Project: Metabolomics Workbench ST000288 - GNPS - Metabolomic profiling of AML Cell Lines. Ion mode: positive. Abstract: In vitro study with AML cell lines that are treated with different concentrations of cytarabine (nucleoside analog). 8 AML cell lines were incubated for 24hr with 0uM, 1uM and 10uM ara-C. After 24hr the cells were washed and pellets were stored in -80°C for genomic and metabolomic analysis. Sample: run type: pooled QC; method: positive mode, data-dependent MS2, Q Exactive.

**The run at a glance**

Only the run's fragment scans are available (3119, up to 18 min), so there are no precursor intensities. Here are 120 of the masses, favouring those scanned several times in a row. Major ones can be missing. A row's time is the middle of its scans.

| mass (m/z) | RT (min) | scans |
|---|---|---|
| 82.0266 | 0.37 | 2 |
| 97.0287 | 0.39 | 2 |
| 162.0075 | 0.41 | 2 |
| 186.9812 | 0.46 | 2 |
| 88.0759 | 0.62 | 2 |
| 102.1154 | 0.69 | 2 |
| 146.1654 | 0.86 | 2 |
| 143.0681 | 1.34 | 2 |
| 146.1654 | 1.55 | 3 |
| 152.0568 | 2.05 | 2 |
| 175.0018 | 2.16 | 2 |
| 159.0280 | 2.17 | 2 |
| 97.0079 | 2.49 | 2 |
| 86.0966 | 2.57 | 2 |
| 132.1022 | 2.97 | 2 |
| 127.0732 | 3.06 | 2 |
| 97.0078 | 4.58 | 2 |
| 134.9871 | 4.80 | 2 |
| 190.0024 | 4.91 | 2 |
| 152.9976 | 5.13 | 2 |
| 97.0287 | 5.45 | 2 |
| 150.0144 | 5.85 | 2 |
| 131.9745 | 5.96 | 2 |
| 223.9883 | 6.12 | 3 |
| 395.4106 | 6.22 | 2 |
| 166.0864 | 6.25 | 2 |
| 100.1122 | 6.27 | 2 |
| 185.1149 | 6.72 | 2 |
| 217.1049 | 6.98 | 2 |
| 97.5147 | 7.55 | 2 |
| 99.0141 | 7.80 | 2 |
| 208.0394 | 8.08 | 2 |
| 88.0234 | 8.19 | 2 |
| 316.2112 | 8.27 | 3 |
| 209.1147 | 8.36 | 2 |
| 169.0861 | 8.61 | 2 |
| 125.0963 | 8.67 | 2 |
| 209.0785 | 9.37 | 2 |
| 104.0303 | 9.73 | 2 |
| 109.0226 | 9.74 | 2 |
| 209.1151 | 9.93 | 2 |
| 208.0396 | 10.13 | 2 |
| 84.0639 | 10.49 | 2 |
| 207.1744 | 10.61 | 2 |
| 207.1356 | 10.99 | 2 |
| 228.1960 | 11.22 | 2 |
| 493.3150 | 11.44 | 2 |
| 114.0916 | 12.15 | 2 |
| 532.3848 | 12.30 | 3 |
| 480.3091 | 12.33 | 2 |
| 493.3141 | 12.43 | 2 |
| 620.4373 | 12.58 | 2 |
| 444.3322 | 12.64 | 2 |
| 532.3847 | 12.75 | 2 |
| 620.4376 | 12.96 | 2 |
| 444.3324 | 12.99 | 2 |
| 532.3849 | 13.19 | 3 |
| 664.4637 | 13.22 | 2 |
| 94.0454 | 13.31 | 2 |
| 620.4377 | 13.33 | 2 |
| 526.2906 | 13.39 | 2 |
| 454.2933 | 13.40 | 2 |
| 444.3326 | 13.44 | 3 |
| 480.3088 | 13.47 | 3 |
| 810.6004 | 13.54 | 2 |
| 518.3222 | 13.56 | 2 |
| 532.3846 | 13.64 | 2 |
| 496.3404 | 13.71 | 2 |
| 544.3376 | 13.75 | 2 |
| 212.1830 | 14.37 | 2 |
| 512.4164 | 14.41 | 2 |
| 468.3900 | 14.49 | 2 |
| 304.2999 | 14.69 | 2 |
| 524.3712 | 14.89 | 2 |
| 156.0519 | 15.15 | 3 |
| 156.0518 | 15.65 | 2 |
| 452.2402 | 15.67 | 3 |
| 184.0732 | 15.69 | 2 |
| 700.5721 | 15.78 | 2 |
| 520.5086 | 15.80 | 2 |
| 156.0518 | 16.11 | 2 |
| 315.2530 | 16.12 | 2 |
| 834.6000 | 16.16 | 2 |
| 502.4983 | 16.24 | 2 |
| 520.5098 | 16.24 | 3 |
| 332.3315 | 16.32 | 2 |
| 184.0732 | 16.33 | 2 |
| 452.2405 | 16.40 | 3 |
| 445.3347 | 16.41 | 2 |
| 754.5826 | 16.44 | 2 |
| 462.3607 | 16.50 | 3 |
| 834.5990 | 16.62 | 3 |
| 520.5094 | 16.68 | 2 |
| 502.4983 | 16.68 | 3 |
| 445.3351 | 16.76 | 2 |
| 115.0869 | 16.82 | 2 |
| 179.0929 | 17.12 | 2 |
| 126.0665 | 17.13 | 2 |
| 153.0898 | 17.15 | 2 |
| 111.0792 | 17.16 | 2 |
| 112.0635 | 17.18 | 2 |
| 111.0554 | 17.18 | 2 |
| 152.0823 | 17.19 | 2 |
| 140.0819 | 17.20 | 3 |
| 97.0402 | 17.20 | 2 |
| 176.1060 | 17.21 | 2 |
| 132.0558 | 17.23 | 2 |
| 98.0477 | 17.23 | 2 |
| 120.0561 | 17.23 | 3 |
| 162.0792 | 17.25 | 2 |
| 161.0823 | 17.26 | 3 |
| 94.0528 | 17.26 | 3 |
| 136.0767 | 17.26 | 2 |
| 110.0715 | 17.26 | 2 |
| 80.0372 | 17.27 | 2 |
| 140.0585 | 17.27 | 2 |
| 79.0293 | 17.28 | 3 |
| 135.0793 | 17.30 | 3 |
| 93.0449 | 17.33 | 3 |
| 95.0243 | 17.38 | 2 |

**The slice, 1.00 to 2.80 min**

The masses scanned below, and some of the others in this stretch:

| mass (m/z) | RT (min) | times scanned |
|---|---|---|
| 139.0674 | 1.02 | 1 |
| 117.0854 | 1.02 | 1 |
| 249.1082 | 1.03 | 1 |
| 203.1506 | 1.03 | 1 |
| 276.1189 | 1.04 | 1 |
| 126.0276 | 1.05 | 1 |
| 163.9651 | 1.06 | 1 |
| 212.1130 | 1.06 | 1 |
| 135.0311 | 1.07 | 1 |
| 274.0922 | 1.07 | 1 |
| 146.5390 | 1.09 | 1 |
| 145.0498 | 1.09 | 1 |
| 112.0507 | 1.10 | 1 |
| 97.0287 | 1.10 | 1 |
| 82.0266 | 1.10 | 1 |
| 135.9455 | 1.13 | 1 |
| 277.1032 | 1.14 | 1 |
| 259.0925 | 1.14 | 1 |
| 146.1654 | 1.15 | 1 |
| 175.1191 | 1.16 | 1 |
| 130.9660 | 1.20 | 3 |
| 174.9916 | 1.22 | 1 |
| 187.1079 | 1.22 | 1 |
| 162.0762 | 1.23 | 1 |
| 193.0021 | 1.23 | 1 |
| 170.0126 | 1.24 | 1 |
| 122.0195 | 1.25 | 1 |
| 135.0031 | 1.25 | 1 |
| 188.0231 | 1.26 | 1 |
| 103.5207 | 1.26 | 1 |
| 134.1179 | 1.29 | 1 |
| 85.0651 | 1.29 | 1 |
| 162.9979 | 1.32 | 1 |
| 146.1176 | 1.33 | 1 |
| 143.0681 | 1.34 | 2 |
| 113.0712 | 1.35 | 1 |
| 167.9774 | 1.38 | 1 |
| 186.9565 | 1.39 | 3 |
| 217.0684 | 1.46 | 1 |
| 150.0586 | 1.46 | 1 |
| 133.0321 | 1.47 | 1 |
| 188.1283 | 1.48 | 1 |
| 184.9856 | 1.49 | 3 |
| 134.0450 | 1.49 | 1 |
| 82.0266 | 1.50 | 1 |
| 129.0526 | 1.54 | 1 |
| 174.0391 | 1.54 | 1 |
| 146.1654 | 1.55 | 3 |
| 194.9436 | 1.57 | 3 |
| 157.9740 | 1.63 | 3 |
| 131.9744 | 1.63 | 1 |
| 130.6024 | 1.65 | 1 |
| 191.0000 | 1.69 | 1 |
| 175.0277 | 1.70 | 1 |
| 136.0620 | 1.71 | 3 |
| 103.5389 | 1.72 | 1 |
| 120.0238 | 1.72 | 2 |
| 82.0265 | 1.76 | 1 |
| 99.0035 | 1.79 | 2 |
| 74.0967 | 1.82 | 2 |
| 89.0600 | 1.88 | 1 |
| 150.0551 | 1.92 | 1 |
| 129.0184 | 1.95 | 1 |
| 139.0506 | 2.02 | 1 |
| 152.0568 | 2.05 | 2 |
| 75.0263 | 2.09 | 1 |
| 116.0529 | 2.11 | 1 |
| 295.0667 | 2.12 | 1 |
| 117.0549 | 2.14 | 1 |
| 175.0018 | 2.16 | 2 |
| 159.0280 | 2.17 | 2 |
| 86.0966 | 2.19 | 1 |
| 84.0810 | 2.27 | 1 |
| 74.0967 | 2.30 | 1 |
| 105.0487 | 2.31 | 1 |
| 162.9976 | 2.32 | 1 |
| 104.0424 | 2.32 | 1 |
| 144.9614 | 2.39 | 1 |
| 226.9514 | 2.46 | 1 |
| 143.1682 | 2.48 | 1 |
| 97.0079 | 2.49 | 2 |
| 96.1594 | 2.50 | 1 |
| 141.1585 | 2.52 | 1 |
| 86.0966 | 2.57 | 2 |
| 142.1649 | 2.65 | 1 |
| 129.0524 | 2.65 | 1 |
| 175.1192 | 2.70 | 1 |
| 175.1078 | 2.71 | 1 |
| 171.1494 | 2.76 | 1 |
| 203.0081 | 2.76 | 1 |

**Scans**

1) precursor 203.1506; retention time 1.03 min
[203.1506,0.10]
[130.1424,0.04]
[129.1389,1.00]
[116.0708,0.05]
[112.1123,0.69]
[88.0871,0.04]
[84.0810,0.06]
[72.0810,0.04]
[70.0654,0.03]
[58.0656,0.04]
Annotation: [M+H]+ of C8H18N4O2; a weak lead is Symmetric dimethylarginine, CN=C(NC)NCCCC(N)C(=O)O or something close to it. Class: Carboxylic acids and derivatives.
Possible structures for C8H18N4O2 [M+H]+ (probability): Symmetric dimethylarginine, CN=C(NC)NCCCC(N)C(=O)O: 50% | C[N+](C)=C(N)NCCCC(N)C(=O)[O-]: 4% | none of these: 46%
Assigned peaks: 58.0656 C3H8N+ | 72.0810 C4H10N+ | 84.0810 C5H10N+ | 112.1123 C7H14N+ (loss of CH5N3O2) | 116.0708 C5H10NO2+ (loss of C3H9N3) | 129.1389 C7H17N2+ (loss of CH2N2O2) | 203.1506 precursor

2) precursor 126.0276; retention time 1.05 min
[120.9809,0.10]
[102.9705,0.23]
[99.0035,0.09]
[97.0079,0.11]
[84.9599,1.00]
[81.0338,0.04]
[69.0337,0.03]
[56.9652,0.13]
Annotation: Likely inorganic or metal-containing ion.

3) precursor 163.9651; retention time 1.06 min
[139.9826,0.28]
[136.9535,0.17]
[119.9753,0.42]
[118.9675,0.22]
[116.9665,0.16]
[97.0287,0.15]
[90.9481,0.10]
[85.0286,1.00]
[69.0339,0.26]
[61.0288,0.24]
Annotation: Precursor loses HCN to 136.9535, CO2 to 119.9753. No confident formula. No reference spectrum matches.

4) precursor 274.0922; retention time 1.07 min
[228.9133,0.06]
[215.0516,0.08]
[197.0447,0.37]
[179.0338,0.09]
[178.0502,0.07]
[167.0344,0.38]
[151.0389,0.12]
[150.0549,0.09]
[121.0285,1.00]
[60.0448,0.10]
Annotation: Composition C11H16NO7+; not identified further. Class: Organooxygen compounds. A better scan would help confirm this.
Assigned peaks: 60.0448 C2H6NO+ | 121.0285 C7H5O2+ | 150.0549 C8H8NO2+ | 151.0389 C8H7O3+ | 167.0344 C8H7O4+ | 178.0502 C9H8NO3+ | 179.0338 C9H7O4+ | 197.0447 C9H9O5+ (loss of C2H7NO2)

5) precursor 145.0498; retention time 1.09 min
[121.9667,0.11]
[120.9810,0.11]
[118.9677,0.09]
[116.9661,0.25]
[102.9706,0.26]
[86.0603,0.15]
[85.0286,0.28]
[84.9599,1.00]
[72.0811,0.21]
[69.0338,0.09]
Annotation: Tentative composition C6H9O4+. Much of the strong signal is not assigned to this ion.

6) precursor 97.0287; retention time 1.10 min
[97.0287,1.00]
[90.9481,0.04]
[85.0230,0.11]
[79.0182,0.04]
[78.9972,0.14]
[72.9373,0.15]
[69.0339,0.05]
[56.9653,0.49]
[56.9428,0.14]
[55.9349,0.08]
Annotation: Tentative composition C5H5O2+. Possibly formed in the source.

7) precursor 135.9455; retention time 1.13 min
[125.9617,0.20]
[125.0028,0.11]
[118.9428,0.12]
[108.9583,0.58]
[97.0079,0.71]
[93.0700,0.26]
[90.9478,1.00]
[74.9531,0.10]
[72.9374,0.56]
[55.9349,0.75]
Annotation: Likely inorganic or metal-containing ion.

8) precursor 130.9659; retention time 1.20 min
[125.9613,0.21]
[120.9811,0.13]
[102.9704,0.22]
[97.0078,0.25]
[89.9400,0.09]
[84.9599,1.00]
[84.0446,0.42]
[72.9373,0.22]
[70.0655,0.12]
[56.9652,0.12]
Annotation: Likely inorganic or metal-containing ion.

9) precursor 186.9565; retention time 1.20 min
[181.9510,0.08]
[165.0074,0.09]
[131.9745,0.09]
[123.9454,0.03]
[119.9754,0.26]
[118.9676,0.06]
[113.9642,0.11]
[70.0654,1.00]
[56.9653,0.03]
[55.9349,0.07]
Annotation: Likely inorganic or metal-containing ion. A better scan would help confirm this.

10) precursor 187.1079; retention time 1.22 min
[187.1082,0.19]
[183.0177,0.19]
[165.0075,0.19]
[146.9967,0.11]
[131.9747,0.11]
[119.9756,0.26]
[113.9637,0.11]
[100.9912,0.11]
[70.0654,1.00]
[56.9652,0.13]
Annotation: Ion C8H15N2O3+, likely [M+H]+ of C8H14N2O3; structure open. Much of the strong signal is not assigned to this ion.

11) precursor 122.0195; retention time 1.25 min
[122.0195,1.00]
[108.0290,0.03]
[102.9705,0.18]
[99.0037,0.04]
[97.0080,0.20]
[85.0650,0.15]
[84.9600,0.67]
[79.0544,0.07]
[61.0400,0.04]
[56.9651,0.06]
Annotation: No confident formula. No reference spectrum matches.

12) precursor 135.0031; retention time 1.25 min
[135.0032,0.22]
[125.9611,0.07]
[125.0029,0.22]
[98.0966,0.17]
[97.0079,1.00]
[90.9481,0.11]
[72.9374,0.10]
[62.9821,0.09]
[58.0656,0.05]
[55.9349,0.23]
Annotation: No confident formula. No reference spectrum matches.

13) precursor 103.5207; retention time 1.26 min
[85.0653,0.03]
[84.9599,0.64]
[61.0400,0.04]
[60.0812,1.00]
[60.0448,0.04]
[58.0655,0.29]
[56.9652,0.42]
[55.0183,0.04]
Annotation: No confident formula. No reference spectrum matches.

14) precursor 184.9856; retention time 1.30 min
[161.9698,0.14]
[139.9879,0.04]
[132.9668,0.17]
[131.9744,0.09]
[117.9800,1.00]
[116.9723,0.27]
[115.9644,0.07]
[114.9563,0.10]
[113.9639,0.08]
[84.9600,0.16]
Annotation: Likely inorganic or metal-containing ion.

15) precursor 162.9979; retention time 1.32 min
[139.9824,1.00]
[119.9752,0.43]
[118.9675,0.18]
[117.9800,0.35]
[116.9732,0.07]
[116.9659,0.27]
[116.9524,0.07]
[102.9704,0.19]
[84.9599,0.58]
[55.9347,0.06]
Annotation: Likely inorganic or metal-containing ion.

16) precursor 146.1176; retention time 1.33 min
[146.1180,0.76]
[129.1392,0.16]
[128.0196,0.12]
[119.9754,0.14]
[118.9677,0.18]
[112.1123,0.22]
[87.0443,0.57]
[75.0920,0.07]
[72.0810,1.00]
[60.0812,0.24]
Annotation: Tentative composition C7H16NO2+. This spectrum alone may not be enough to confirm it.
Assigned peaks: 60.0812 C3H10N+ (loss of C4H6O2) | 72.0810 C4H10N+ (loss of C3H6O2) | 87.0443 C4H7O2+ (loss of C3H9N) | 146.1180 precursor

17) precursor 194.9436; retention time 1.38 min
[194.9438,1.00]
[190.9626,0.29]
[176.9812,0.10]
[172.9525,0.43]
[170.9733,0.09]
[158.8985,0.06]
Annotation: Likely inorganic or metal-containing ion.

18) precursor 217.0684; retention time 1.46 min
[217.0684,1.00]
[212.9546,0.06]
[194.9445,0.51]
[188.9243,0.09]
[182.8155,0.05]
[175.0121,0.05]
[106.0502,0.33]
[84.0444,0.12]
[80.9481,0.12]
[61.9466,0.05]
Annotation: No confident formula. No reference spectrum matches.

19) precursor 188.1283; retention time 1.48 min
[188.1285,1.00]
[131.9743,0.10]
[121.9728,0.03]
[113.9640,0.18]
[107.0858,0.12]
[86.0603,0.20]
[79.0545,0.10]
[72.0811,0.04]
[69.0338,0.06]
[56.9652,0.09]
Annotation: Tentative composition C9H18NO3+. This spectrum alone may not be enough to confirm it.
Assigned peaks: 69.0338 C4H5O+ | 72.0811 C4H10N+ | 79.0545 C6H7+ | 86.0603 C4H8NO+ | 107.0858 C8H11+ | 188.1285 precursor

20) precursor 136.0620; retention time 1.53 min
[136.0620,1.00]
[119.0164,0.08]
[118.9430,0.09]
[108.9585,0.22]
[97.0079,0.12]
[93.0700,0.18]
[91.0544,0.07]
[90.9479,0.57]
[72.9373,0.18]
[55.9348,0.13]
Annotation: Tentative composition C5H6N5+. Much of the strong signal is not assigned to this ion.

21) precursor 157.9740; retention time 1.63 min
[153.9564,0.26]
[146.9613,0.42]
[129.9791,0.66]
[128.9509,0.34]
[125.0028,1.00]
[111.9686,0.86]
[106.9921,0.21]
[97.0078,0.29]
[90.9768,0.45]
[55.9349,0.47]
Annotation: Likely inorganic or metal-containing ion.

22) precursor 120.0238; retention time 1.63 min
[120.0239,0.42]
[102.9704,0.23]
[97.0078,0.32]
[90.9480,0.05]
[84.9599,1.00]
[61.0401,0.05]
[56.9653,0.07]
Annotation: Likely inorganic or metal-containing ion.

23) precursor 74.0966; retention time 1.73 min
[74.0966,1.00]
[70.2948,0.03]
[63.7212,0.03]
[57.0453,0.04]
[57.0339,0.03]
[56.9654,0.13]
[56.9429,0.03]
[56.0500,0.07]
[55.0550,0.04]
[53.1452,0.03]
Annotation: Tentative composition C4H12N+.

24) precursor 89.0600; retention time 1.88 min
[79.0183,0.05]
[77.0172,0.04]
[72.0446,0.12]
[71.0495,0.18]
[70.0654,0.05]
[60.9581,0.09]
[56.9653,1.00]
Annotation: Precursor loses H2O to 71.0495. No confident formula. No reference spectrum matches.

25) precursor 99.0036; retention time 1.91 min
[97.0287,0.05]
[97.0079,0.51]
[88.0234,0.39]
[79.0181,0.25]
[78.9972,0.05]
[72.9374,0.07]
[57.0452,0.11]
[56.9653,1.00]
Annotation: No confident formula. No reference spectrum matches.

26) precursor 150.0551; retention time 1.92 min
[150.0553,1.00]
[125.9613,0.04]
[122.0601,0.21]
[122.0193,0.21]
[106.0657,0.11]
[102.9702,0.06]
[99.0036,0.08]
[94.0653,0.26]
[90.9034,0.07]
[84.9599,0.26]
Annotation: Composition C8H8NO2+; not identified further.

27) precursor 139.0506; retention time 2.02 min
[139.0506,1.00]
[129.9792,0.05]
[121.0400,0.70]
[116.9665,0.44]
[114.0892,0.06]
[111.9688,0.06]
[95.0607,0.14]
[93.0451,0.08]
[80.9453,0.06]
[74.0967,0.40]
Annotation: Tentatively Urocanic acid, O=C(O)C=Cc1cnc[nH]1 (C6H6N2O2, [M+H]+). This spectrum alone may not be enough to confirm it.
Possible structures for C6H6N2O2 [M+H]+ (probability): Urocanic acid, O=C(O)C=Cc1cnc[nH]1: 53% | 2-(1H-pyrimidin-6-ylidene)acetic acid, O=C(O)C=C1C=CN=CN1: 3% | none of these: 44%
Assigned peaks: 93.0451 C5H5N2+ (loss of CH2O2) | 95.0607 C5H7N2+ (loss of CO2) | 121.0400 C6H5N2O+ (loss of H2O) | 139.0506 precursor

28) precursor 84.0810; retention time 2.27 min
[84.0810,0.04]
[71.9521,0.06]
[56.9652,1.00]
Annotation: Tentative composition C5H10N+. This spectrum alone may not be enough to confirm it. Much of the strong signal is not assigned to this ion.

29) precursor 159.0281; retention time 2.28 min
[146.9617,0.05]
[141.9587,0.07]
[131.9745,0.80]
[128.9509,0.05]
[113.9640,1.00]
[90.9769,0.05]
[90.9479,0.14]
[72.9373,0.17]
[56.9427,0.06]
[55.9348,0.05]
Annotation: Likely inorganic or metal-containing ion.

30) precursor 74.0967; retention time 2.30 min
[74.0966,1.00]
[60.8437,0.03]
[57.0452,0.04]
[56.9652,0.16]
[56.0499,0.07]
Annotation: Tentative composition C4H12N+.

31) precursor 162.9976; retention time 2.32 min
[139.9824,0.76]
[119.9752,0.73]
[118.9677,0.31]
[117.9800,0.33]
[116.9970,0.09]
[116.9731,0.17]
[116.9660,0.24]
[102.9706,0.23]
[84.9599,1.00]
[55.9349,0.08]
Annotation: Likely inorganic or metal-containing ion.

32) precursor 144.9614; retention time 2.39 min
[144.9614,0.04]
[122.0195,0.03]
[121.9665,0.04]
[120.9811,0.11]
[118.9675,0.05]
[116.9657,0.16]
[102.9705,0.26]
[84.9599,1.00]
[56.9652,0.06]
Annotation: Likely inorganic or metal-containing ion.

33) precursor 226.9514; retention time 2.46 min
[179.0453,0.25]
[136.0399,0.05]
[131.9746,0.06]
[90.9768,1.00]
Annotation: Likely salt cluster ion.

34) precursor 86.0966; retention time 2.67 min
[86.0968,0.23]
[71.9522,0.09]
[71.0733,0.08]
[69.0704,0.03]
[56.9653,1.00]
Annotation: Tentative composition C5H12N+. This ion alone may not settle the call. Much of the strong signal is not assigned to this ion.

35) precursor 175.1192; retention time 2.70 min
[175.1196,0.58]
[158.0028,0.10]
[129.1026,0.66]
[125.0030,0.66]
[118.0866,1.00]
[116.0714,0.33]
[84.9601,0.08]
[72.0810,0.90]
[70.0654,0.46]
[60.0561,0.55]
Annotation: [M+H]+ of C6H14N4O2, probably Arginine, NC(N)=NCCCC(N)C(=O)O. Class: Carboxylic acids and derivatives.
Possible structures for C6H14N4O2 [M+H]+ (probability): Arginine, NC(N)=NCCCC(N)C(=O)O: 79% | none of these: 21%
Assigned peaks: 70.0654 C4H8N+ | 72.0810 C4H10N+ | 116.0714 C5H10NO2+ (piece *CCCC(N)C(=O)O) | 118.0866 C5H12NO2+ (piece *CCCC(N)C(=O)O) | 175.1196 precursor

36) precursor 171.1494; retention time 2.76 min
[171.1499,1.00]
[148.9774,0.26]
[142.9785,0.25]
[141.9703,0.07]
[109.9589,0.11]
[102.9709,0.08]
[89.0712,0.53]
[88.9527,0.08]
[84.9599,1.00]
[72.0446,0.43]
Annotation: Tentative composition C9H19N2O+.

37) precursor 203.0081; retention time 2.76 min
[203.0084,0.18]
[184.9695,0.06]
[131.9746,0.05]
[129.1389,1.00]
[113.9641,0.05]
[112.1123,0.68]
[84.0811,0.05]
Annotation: No confident formula. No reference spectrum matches.

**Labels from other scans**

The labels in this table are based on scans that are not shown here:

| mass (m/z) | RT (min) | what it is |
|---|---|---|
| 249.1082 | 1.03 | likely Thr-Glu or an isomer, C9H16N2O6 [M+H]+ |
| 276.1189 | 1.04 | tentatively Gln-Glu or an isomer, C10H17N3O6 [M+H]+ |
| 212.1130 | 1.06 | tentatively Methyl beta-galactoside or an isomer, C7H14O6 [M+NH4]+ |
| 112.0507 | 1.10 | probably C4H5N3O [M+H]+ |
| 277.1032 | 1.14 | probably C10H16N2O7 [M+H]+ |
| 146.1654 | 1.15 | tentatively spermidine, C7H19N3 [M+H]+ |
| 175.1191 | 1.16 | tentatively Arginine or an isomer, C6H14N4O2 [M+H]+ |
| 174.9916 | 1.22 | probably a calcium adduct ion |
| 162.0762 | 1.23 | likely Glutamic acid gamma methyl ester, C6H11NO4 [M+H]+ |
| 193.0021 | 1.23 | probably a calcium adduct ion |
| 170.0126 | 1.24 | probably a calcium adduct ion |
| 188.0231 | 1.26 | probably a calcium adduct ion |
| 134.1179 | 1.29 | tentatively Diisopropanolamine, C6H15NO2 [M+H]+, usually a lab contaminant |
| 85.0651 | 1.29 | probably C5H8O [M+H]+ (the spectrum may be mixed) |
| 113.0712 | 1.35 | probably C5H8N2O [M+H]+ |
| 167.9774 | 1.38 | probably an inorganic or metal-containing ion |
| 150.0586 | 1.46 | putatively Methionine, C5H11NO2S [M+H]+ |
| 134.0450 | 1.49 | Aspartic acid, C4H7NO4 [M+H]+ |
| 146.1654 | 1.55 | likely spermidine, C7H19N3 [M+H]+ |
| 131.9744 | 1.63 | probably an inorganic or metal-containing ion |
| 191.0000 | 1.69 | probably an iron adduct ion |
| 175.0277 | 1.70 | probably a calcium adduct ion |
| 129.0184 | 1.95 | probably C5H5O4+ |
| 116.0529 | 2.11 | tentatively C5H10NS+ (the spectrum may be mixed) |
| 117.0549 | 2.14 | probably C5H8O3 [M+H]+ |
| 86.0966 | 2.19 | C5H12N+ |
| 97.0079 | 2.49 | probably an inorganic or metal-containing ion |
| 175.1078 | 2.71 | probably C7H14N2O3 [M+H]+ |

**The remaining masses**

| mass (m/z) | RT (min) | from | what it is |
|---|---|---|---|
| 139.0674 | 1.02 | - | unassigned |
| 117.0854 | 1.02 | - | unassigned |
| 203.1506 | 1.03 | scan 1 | tentatively Symmetric dimethylarginine or an isomer, C8H18N4O2 [M+H]+ |
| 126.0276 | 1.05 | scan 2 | probably an inorganic or metal-containing ion |
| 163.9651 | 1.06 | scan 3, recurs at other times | unassigned (perhaps background, or a peak's tail) |
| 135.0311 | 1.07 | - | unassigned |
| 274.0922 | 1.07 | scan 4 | probably C11H16NO7+ |
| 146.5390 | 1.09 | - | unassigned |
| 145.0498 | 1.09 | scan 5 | tentatively C6H9O4+ (the spectrum may be mixed) |
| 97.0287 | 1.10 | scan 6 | tentatively C5H5O2+ |
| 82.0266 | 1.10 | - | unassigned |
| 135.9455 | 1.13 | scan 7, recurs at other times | probably an inorganic or metal-containing ion (perhaps background, or a peak's tail) |
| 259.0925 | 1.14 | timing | probably [M+H-H2O]+ of the molecule that gives 277.1032 (C10H16N2O7) |
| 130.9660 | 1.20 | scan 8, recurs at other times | probably an inorganic or metal-containing ion (perhaps background, or a peak's tail) |
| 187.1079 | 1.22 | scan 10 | probably C8H14N2O3 [M+H]+ (the spectrum may be mixed) |
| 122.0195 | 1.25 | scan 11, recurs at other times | unassigned (perhaps background, or a peak's tail) |
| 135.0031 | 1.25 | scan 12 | unassigned |
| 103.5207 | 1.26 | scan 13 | unassigned |
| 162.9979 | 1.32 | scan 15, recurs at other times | probably an inorganic or metal-containing ion (perhaps background, or a peak's tail) |
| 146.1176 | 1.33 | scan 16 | tentatively C7H16NO2+ |
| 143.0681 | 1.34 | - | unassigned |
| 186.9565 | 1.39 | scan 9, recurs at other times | probably an inorganic or metal-containing ion (perhaps background, or a peak's tail) |
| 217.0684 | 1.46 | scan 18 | unassigned |
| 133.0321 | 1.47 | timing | probably [M+H-NH3]+ of the molecule that gives 150.0586 (putatively Methionine) |
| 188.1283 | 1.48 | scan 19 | tentatively C9H18NO3+ |
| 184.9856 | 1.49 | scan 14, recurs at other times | probably an inorganic or metal-containing ion (perhaps background, or a peak's tail) |
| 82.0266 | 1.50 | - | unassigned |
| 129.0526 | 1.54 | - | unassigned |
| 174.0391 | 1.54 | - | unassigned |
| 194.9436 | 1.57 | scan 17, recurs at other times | probably an inorganic or metal-containing ion (perhaps background, or a peak's tail) |
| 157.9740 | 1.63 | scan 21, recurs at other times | probably an inorganic or metal-containing ion (perhaps background, or a peak's tail) |
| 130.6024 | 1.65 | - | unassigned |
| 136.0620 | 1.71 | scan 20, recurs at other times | tentatively C5H6N5+ (the spectrum may be mixed) (perhaps background, or a peak's tail) |
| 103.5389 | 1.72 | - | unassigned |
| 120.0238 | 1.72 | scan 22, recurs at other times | probably an inorganic or metal-containing ion (perhaps background, or a peak's tail) |
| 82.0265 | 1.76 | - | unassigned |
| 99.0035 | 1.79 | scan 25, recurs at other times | unassigned (perhaps background, or a peak's tail) |
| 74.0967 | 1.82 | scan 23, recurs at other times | tentatively C4H12N+ (perhaps background, or a peak's tail) |
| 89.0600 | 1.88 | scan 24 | unassigned |
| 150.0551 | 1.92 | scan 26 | probably C8H8NO2+ |
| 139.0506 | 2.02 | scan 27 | tentatively Urocanic acid, C6H6N2O2 [M+H]+ |
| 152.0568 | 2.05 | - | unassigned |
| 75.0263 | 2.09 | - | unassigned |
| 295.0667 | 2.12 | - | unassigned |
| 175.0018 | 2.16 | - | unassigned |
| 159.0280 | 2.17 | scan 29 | probably an inorganic or metal-containing ion |
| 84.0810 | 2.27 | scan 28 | tentatively C5H10N+ (the spectrum may be mixed) |
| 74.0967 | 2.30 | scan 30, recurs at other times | tentatively C4H12N+ (perhaps background, or a peak's tail) |
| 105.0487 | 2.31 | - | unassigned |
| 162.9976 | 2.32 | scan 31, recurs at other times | probably an inorganic or metal-containing ion (perhaps background, or a peak's tail) |
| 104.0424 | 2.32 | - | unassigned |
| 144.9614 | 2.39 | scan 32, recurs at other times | probably an inorganic or metal-containing ion (perhaps background, or a peak's tail) |
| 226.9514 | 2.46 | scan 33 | probably a salt cluster ion |
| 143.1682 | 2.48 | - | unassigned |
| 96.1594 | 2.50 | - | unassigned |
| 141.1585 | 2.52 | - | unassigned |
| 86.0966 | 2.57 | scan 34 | tentatively C5H12N+ (the spectrum may be mixed) |
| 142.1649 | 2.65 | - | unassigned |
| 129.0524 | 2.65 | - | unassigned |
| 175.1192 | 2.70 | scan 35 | likely Arginine, C6H14N4O2 [M+H]+ |
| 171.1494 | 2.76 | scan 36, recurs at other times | tentatively C9H19N2O+ (perhaps background, or a peak's tail) |
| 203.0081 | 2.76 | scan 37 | unassigned |

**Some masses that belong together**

- At 1.14 min, 2 masses probably come from one molecule, C10H16N2O7: 277.1032 [M+H]+ and 259.0925 [M+H-H2O]+.
- At 1.46 min, 2 masses probably come from one molecule, putatively Methionine (C5H11NO2S): 150.0586 [M+H]+ and 133.0321 [M+H-NH3]+.